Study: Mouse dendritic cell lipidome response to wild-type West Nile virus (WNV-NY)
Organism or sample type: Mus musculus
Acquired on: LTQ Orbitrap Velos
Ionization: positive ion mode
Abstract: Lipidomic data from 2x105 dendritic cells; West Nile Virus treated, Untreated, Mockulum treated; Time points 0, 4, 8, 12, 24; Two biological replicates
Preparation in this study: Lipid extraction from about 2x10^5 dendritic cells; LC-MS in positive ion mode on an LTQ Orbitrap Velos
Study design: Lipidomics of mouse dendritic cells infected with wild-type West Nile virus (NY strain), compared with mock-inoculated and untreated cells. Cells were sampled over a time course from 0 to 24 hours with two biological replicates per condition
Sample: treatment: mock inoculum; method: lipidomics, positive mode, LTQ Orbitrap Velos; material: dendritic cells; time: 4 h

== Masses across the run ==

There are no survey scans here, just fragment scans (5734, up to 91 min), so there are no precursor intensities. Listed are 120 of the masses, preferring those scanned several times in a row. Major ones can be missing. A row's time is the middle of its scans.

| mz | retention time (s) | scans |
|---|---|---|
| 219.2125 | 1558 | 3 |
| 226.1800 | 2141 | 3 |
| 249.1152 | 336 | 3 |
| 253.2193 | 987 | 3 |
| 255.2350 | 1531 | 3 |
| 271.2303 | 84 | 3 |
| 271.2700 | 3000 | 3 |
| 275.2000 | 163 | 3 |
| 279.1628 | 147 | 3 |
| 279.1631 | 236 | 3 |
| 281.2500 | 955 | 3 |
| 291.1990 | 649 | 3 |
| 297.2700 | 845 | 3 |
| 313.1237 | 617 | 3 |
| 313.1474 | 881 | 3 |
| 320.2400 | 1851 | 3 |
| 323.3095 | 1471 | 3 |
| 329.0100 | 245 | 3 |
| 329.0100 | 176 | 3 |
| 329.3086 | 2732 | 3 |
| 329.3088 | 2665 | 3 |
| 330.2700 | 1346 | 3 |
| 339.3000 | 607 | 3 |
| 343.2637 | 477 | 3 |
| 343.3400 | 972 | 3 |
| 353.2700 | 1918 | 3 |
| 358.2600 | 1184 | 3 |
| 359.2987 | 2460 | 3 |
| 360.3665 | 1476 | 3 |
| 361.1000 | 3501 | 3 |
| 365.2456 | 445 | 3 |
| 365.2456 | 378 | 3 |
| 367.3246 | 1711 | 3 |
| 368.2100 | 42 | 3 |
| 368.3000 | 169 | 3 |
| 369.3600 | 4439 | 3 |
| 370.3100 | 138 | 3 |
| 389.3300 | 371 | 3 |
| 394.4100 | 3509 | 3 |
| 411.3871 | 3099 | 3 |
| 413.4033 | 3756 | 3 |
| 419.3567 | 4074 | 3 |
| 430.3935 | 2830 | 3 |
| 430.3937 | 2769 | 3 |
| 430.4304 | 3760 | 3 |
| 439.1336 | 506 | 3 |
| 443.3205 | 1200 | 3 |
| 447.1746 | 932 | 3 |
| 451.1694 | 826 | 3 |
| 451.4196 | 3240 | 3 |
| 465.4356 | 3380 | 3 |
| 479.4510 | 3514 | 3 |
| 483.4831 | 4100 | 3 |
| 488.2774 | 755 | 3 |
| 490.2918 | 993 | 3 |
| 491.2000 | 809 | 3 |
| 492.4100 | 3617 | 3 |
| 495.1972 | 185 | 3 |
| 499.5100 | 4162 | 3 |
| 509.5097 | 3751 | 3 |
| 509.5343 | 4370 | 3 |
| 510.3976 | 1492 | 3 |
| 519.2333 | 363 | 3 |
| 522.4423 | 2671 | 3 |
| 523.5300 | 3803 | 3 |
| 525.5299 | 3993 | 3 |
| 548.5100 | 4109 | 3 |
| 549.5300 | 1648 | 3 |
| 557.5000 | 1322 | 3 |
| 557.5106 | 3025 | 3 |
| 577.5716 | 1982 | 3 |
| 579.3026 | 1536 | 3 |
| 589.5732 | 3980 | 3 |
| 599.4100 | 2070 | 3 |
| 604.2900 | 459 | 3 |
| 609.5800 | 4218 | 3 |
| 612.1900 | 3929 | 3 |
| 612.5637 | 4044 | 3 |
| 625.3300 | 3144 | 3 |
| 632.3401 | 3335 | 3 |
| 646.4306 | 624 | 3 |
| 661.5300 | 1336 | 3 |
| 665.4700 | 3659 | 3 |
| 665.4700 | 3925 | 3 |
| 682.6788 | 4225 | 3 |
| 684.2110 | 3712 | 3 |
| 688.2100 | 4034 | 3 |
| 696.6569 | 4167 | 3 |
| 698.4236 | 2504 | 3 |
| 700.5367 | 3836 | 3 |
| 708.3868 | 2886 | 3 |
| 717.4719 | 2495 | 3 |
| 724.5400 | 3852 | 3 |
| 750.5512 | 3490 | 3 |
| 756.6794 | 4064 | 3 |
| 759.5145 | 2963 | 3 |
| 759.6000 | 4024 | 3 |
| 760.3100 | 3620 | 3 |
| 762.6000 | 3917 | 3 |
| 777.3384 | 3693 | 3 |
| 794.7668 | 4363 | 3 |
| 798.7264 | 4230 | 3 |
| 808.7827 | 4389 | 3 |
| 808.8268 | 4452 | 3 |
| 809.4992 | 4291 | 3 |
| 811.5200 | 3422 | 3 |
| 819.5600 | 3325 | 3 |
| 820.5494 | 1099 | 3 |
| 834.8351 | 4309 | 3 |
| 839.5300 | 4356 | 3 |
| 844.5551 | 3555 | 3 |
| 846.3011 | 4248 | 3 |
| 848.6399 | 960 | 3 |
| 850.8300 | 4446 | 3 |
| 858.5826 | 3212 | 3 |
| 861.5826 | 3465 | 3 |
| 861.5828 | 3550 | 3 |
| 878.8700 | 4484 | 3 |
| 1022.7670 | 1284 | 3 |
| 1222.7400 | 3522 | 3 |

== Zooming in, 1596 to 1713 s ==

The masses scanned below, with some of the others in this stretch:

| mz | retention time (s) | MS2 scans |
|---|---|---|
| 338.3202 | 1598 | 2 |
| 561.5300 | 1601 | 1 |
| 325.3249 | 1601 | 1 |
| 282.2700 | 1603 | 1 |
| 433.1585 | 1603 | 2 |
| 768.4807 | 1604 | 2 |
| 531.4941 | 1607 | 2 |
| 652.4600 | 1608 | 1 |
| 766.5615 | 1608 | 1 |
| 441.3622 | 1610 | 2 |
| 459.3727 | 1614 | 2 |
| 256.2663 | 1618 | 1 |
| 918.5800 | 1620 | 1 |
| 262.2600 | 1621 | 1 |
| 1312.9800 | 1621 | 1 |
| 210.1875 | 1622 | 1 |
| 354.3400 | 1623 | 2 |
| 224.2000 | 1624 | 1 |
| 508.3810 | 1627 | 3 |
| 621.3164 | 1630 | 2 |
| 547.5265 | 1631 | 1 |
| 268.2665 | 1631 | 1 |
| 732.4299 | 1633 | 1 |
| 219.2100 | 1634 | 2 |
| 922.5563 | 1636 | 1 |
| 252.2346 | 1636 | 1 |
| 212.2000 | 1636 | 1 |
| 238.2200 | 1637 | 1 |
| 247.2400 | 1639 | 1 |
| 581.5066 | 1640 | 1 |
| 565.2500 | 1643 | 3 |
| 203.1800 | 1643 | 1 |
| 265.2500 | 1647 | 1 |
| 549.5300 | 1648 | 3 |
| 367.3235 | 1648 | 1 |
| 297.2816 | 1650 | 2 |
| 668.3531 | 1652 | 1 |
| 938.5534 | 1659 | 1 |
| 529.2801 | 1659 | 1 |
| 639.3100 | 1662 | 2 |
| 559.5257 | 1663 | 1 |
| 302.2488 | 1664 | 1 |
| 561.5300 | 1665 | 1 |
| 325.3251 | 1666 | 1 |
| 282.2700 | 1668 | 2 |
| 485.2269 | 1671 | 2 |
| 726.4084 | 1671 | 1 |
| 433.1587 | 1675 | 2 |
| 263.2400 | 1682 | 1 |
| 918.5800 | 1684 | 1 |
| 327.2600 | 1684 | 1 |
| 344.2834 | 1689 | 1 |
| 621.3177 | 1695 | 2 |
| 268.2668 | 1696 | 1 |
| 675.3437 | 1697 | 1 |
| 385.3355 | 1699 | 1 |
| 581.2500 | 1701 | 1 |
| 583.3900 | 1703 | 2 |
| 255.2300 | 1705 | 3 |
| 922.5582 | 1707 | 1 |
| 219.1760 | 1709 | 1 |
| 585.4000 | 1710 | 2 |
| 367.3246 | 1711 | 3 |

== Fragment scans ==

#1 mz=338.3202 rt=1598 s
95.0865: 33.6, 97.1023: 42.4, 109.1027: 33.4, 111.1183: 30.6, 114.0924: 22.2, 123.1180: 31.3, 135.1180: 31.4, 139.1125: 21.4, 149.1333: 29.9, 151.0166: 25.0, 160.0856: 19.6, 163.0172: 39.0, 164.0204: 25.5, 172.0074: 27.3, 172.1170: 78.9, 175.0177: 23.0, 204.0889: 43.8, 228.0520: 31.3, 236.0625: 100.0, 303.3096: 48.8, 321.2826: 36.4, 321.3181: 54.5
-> By mass alone: 135.1180 C10H15+, 123.1180 C9H15+, 111.1183 C8H15+, 109.1027 C8H13+, 97.1023 C7H13+, 95.0865 C7H11+. No confident formula. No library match.

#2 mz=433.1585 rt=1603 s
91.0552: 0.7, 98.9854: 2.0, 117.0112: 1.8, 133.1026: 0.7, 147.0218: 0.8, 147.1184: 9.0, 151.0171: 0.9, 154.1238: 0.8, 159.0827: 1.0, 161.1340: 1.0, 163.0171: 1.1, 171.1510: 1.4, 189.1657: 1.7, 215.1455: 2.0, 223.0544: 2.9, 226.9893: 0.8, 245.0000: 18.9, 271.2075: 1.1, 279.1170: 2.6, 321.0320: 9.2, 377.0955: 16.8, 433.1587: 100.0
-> Precursor loses C4H8 to 377.0955. By mass alone: 161.1340 C12H17+, 147.1184 C11H15+. No confident formula. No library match.

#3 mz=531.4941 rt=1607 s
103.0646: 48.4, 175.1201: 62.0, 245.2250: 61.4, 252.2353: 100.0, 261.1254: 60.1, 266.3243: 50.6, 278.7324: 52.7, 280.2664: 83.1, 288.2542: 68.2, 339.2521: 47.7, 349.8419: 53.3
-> Best ion formula, uncertain: C34H63N2O2+. This scan alone may not settle the call.

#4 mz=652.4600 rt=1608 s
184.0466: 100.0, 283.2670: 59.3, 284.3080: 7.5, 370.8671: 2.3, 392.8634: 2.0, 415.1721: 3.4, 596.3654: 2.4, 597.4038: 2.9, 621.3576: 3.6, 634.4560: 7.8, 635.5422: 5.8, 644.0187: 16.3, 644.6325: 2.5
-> Best ion formula, uncertain: C33H67NO9P+.

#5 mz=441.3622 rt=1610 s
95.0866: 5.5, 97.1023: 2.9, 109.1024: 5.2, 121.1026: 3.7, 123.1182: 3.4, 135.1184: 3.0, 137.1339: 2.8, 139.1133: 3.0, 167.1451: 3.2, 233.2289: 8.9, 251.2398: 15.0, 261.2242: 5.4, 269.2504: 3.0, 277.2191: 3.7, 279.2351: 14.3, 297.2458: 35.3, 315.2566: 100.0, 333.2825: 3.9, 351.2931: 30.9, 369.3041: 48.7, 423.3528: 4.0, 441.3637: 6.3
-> Formula candidates: C26H49O5+ 0.88. The first would be C26H48O5 as [M+H]+. Assuming C26H49O5+: assigned product ions: 369.3041 C22H41O4+, 351.2931 C22H39O3+, 315.2566 C18H35O4+, 297.2458 C18H33O3+, 279.2351 C18H31O2+, 251.2398 C17H31O+, 233.2289 C17H29+, 109.1024 C8H13+, 95.0866 C7H11+. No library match.

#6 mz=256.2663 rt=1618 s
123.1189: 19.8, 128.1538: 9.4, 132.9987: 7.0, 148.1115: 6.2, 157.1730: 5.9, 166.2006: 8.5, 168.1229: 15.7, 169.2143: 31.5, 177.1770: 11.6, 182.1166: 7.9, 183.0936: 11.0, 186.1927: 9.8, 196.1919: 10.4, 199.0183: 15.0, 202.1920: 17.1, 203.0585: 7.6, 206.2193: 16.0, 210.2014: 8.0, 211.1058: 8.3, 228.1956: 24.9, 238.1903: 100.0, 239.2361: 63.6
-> No confident formula. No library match.

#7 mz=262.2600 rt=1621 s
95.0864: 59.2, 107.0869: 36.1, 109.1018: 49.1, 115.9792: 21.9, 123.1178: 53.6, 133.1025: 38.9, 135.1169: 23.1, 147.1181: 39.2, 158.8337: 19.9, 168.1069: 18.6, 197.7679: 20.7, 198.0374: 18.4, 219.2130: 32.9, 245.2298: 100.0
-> No confident formula. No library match.

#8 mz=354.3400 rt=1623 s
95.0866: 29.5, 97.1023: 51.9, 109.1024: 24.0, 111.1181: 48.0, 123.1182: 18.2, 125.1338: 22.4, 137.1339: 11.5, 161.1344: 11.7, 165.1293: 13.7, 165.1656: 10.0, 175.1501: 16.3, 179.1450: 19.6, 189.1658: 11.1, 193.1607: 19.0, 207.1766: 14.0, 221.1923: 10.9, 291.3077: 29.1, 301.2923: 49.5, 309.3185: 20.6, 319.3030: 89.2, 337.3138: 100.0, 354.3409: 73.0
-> Likely formula C22H40O2 ([M+NH4]+, ion C22H44NO2+).
Fragment ions:
95.0866 C7H11+
97.1023 C7H13+
109.1024 C8H13+
111.1181 C8H15+
123.1182 C9H15+
125.1338 C9H17+
137.1339 C10H17+
161.1344 C12H17+
165.1293 C11H17O+
165.1656 C12H21+
175.1501 C13H19+
179.1450 C12H19O+
189.1658 C14H21+
193.1607 C13H21O+
291.3077 C21H39+ (CH5NO2 lost)
301.2923 C22H37+ (2 H2O + NH3 lost)
309.3185 C21H41O+ (CH3NO lost)
319.3030 C22H39O+ (H2O + NH3 lost)
337.3138 C22H41O2+ (NH3 lost)
354.3409 precursor

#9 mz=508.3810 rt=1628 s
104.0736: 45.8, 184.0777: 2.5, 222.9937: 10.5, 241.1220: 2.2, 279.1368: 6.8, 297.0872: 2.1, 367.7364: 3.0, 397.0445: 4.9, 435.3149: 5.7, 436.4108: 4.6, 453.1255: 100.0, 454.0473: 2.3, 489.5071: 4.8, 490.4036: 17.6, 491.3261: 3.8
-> Best ion formula, uncertain: C26H55NO6P+.

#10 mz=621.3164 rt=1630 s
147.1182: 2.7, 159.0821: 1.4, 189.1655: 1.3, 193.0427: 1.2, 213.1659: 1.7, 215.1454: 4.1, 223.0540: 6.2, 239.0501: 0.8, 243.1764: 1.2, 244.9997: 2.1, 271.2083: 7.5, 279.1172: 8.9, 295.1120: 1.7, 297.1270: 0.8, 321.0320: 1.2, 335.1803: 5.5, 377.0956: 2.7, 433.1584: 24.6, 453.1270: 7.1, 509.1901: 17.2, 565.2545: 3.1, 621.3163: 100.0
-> Likely formula C33H50O7P2 ([M+H]+, ion C33H51O7P2+).
Fragment ions:
147.1182 C11H15+
159.0821 C11H11O+
189.1655 C14H21+
213.1659 C16H21+
215.1454 C15H19O+
223.0540 C11H12O3P+
243.1764 C17H23O+
244.9997 C5H11O7P2+
271.2083 C19H27O+
321.0320 C11H15O7P2+
377.0956 C15H23O7P2+
433.1584 C19H31O7P2+
453.1270 C21H27O7P2+
509.1901 C25H35O7P2+
565.2545 C29H43O7P2+ (C4H8 lost)
621.3163 precursor

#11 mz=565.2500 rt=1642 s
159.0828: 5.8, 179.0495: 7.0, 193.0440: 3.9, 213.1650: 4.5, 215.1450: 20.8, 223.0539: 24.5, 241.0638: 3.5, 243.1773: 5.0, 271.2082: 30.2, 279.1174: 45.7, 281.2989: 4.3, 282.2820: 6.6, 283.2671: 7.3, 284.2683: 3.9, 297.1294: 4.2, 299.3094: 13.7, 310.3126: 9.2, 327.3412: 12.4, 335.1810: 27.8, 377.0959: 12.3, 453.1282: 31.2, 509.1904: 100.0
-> Best ion formula, uncertain: C29H43O7P2+.
Fragment ions:
159.0828 C11H11O+
179.0495 C6H12O4P+
213.1650 C16H21+
215.1450 C15H19O+
223.0539 C11H12O3P+
243.1773 C17H23O+
271.2082 C19H27O+
279.1174 C15H20O3P+
283.2671 C18H35O2+
377.0959 C15H23O7P2+
453.1282 C21H27O7P2+
509.1904 C25H35O7P2+ (C4H8 lost)

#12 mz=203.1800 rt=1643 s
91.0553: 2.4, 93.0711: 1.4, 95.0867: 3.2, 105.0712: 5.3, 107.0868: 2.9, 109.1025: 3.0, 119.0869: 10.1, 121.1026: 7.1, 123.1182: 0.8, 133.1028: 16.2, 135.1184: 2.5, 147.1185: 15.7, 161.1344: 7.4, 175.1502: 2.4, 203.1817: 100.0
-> Ion formula C15H23+; adduct and structure open.
Fragment ions:
91.0553 C7H7+
93.0711 C7H9+
95.0867 C7H11+
105.0712 C8H9+ (C7H14 lost)
107.0868 C8H11+ (C7H12 lost)
109.1025 C8H13+ (C7H10 lost)
119.0869 C9H11+ (C6H12 lost)
121.1026 C9H13+ (C6H10 lost)
123.1182 C9H15+ (C6H8 lost)
133.1028 C10H13+ (C5H10 lost)
135.1184 C10H15+ (C5H8 lost)
147.1185 C11H15+ (C4H8 lost)
161.1344 C12H17+ (C3H6 lost)
175.1502 C13H19+ (C2H4 lost)
203.1817 precursor

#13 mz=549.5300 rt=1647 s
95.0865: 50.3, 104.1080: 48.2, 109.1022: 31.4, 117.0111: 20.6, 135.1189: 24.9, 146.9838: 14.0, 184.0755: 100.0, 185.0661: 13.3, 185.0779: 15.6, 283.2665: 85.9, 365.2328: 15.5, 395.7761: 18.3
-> By mass alone: 135.1189 C10H15+, 109.1022 C8H13+, 104.1080 C5H14NO+, 95.0865 C7H11+. Commonly read as 104.1080 (choline), though other structures fit. No confident formula. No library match.

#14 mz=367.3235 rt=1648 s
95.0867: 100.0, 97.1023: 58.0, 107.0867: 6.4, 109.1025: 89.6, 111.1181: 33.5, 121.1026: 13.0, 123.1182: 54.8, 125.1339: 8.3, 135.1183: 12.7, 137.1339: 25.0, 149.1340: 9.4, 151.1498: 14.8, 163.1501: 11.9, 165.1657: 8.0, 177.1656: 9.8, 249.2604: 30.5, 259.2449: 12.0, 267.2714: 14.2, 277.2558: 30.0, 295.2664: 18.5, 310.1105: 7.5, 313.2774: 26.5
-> The ion is best explained as C23H43O3+.
Fragment ions:
95.0867 C7H11+
97.1023 C7H13+
107.0867 C8H11+
109.1025 C8H13+
111.1181 C8H15+
121.1026 C9H13+
123.1182 C9H15+
125.1339 C9H17+
135.1183 C10H15+
137.1339 C10H17+
149.1340 C11H17+
151.1498 C11H19+
163.1501 C12H19+
165.1657 C12H21+
177.1656 C13H21+
249.2604 C18H33+
267.2714 C18H35O+
277.2558 C19H33O+ (C4H10O2 lost)
295.2664 C19H35O2+ (C4H8O lost)
313.2774 C19H37O3+ (C4H6 lost)

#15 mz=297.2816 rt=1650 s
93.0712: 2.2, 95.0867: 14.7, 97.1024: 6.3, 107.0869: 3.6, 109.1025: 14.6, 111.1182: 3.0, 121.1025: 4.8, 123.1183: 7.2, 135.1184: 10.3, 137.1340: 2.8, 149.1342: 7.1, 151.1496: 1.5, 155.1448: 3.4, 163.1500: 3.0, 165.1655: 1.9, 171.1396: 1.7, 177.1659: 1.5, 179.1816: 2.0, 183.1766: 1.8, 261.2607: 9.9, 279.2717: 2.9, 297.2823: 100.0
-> Likely formula C19H36O2 ([M+H]+, ion C19H37O2+).
Fragment ions:
93.0712 C7H9+
95.0867 C7H11+
97.1024 C7H13+
107.0869 C8H11+
109.1025 C8H13+
111.1182 C8H15+
121.1025 C9H13+
123.1183 C9H15+
135.1184 C10H15+
137.1340 C10H17+
149.1342 C11H17+
151.1496 C11H19+
155.1448 C10H19O+
163.1500 C12H19+
165.1655 C12H21+
171.1396 C10H19O2+
179.1816 C13H23+
183.1766 C12H23O+
261.2607 C19H33+ (2 H2O lost)
279.2717 C19H35O+ (H2O lost)
297.2823 precursor

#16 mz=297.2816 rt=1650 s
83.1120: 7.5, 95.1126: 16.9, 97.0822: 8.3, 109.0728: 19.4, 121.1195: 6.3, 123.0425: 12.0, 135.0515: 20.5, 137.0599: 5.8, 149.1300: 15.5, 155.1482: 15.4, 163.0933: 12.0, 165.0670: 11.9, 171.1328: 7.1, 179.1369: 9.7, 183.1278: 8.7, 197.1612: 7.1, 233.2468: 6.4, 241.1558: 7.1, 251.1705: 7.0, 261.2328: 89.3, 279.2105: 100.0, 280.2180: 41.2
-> Best ion formula, uncertain: C19H37O2+. Much of the strong signal is not assigned to this ion.

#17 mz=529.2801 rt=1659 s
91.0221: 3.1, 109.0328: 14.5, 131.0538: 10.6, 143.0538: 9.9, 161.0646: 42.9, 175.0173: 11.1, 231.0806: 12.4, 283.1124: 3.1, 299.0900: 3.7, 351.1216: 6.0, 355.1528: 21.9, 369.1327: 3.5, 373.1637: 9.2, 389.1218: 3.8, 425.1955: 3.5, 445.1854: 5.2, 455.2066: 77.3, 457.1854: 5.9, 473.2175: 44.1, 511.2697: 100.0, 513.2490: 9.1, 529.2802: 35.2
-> Precursor loses H2O to 511.2697, C4H8 to 473.2175. Formula candidates: C29H41N2O5S+ 0.10. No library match.

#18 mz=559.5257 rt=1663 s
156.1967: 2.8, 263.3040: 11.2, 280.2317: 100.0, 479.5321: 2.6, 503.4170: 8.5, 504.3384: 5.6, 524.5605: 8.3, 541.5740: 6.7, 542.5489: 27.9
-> Formula candidates: C36H67N2O2+ 0.16. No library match.

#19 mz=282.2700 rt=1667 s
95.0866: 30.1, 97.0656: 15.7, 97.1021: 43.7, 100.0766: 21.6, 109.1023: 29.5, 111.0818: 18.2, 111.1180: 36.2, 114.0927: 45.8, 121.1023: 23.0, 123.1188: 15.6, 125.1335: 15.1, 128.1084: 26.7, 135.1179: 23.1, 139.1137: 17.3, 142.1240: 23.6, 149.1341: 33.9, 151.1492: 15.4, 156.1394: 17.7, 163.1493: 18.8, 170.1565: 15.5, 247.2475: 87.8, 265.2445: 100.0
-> Precursor loses NH3 to 265.2445. No confident formula. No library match.

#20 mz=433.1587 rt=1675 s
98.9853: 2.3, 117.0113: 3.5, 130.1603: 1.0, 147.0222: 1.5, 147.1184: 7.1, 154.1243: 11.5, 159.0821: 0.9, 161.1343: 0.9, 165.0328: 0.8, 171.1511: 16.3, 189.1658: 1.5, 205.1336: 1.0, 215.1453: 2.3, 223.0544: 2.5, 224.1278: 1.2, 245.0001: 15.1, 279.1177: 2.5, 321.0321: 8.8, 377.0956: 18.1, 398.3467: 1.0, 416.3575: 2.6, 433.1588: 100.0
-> Precursor loses C4H8 to 377.0956. By mass alone: 161.1343 C12H17+, 147.1184 C11H15+, 130.1603 C8H20N+. No confident formula. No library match.

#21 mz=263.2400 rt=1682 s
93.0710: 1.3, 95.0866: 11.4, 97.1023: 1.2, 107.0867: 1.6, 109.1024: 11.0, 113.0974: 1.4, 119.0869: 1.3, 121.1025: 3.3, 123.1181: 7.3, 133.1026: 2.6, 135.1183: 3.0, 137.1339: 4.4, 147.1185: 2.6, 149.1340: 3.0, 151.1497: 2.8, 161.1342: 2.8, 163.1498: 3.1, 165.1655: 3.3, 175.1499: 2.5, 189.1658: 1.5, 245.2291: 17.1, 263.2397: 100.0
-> Ion formula C18H31O+; adduct and structure open.
Fragment ions:
93.0710 C7H9+
95.0866 C7H11+
97.1023 C7H13+
107.0867 C8H11+
109.1024 C8H13+
113.0974 C7H13O+
119.0869 C9H11+
121.1025 C9H13+
123.1181 C9H15+
133.1026 C10H13+
135.1183 C10H15+
137.1339 C10H17+
147.1185 C11H15+
149.1340 C11H17+
151.1497 C11H19+
161.1342 C12H17+
163.1498 C12H19+
165.1655 C12H21+ (C6H10O lost)
175.1499 C13H19+ (C5H12O lost)
189.1658 C14H21+ (C4H10O lost)
245.2291 C18H29+ (H2O lost)
263.2397 precursor

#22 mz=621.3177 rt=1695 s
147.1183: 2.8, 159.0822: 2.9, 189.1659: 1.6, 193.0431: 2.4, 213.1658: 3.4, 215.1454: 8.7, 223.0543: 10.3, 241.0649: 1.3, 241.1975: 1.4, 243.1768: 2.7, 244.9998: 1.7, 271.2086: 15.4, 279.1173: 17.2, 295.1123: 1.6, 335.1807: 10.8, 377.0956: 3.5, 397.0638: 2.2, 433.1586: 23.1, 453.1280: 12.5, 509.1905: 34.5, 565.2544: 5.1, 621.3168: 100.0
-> Likely formula C33H50O7P2 ([M+H]+, ion C33H51O7P2+). Class: Benzene and substituted derivatives.
Fragment ions:
147.1183 C11H15+
159.0822 C11H11O+
189.1659 C14H21+
213.1658 C16H21+
215.1454 C15H19O+
223.0543 C11H12O3P+
243.1768 C17H23O+
244.9998 C5H11O7P2+
271.2086 C19H27O+
279.1173 C15H20O3P+
377.0956 C15H23O7P2+
397.0638 C17H19O7P2+
433.1586 C19H31O7P2+
453.1280 C21H27O7P2+
509.1905 C25H35O7P2+
565.2544 C29H43O7P2+ (C4H8 lost)
621.3168 precursor

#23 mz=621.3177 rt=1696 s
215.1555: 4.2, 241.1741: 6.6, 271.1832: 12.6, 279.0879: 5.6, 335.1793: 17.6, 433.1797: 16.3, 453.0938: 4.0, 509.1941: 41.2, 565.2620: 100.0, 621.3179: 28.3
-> Ion formula C33H51O7P2+; adduct and structure open. This scan alone may not settle the call.

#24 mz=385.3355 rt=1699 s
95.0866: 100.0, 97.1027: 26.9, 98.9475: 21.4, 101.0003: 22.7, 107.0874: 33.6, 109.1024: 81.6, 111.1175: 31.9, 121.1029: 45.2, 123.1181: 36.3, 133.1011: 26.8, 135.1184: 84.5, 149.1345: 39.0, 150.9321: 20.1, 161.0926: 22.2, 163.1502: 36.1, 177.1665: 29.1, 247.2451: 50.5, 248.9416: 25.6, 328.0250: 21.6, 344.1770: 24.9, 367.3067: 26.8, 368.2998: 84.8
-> By mass alone: 163.1502 C12H19+, 149.1345 C11H17+, 135.1184 C10H15+, 123.1181 C9H15+, 121.1029 C9H13+, 111.1175 C8H15+, 109.1024 C8H13+, 107.0874 C8H11+, 97.1027 C7H13+, 95.0866 C7H11+. Formula candidates: C24H41N4+ 0.08. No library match.

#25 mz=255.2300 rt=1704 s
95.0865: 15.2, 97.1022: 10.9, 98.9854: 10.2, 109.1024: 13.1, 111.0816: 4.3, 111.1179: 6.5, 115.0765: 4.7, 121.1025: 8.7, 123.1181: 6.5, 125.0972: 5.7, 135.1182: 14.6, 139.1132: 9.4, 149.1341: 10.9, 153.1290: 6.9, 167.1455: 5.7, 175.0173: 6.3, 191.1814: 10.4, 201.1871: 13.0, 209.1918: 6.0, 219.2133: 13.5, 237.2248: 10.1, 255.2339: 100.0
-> No confident formula. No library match.

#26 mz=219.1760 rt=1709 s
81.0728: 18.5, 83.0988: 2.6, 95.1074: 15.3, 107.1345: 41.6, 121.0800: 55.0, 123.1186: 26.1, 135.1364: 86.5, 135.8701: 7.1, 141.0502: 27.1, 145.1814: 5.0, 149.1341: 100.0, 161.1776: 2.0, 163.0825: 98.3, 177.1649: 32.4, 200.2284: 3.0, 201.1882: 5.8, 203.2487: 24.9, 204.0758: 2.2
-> Best ion formula, uncertain: C15H23O+. Much of the strong signal is not assigned to this ion.

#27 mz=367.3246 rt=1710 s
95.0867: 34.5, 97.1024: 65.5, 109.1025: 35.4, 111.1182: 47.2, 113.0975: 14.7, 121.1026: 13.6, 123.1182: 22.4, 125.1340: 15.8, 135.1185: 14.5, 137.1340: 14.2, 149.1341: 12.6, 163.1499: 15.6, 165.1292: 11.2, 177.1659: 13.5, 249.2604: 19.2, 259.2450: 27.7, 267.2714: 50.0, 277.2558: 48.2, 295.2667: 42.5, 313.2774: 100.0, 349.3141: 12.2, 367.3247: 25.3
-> Formula only (level 4): ion C23H43O3+; adduct uncertain.
Fragment ions:
95.0867 C7H11+
97.1024 C7H13+
109.1025 C8H13+
111.1182 C8H15+
113.0975 C7H13O+
121.1026 C9H13+
123.1182 C9H15+
125.1340 C9H17+
135.1185 C10H15+
137.1340 C10H17+
149.1341 C11H17+
163.1499 C12H19+
165.1292 C11H17O+
177.1659 C13H21+
249.2604 C18H33+
267.2714 C18H35O+
277.2558 C19H33O+ (C4H10O2 lost)
295.2667 C19H35O2+ (C4H8O lost)
313.2774 C19H37O3+ (C4H6 lost)
349.3141 C23H41O2+ (H2O lost)
367.3247 precursor

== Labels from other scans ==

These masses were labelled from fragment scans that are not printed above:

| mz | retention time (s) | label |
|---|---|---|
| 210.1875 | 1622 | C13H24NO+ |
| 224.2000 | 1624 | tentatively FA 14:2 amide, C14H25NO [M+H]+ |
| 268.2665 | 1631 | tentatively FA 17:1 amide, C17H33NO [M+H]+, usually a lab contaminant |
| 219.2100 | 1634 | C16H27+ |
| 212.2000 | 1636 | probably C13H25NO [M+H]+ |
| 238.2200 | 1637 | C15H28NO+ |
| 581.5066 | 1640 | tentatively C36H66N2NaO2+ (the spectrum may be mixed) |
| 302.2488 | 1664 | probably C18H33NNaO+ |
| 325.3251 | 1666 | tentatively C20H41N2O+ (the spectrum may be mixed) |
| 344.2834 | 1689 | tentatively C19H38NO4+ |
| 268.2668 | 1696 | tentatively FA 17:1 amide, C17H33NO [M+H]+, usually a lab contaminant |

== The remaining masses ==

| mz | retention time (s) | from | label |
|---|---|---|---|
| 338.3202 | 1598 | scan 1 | unknown |
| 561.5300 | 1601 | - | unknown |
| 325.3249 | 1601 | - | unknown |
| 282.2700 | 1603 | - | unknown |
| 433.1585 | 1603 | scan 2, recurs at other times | unknown (perhaps background, or a peak's tail) |
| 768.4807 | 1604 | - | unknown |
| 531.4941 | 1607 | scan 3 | tentatively C34H63N2O2+ |
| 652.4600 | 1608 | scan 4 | tentatively C33H67NO9P+ |
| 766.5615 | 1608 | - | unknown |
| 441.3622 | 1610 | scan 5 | unknown |
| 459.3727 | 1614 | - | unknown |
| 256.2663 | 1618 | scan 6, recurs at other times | unknown (perhaps background, or a peak's tail) |
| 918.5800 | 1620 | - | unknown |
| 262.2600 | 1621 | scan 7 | unknown |
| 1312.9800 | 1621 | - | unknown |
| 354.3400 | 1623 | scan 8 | probably C22H40O2 [M+NH4]+ |
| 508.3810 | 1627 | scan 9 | tentatively C26H55NO6P+ |
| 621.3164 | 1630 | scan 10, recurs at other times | probably C33H50O7P2 [M+H]+ (perhaps background, or a peak's tail) |
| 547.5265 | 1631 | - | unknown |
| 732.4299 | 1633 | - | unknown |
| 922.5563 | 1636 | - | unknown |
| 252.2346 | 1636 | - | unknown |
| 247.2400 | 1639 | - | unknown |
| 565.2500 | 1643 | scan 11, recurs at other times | tentatively C29H43O7P2+ (perhaps background, or a peak's tail) |
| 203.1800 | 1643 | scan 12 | C15H23+ |
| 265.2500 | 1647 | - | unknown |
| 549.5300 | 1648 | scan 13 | unknown |
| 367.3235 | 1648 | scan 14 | C23H43O3+ |
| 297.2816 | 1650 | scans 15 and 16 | probably C19H36O2 [M+H]+ |
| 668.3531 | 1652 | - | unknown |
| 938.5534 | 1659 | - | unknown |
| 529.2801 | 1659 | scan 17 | unknown |
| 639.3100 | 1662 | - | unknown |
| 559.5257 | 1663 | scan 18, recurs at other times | unknown (perhaps background, or a peak's tail) |
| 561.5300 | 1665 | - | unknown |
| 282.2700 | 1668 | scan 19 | unknown |
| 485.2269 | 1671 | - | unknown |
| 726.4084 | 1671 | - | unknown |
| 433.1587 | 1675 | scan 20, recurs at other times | unknown (perhaps background, or a peak's tail) |
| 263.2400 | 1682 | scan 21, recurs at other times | C18H31O+ (perhaps background, or a peak's tail) |
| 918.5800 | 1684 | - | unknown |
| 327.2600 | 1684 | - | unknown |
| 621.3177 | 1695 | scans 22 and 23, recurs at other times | probably C33H50O7P2 [M+H]+ (perhaps background, or a peak's tail) |
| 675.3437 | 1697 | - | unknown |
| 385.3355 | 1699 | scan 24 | unknown |
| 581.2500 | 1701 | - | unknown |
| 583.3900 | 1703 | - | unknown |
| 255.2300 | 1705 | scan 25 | unknown |
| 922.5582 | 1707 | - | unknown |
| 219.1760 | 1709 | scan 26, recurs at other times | tentatively C15H23O+ (the spectrum may be mixed) (perhaps background, or a peak's tail) |
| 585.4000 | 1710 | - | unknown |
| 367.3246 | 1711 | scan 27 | C23H43O3+ |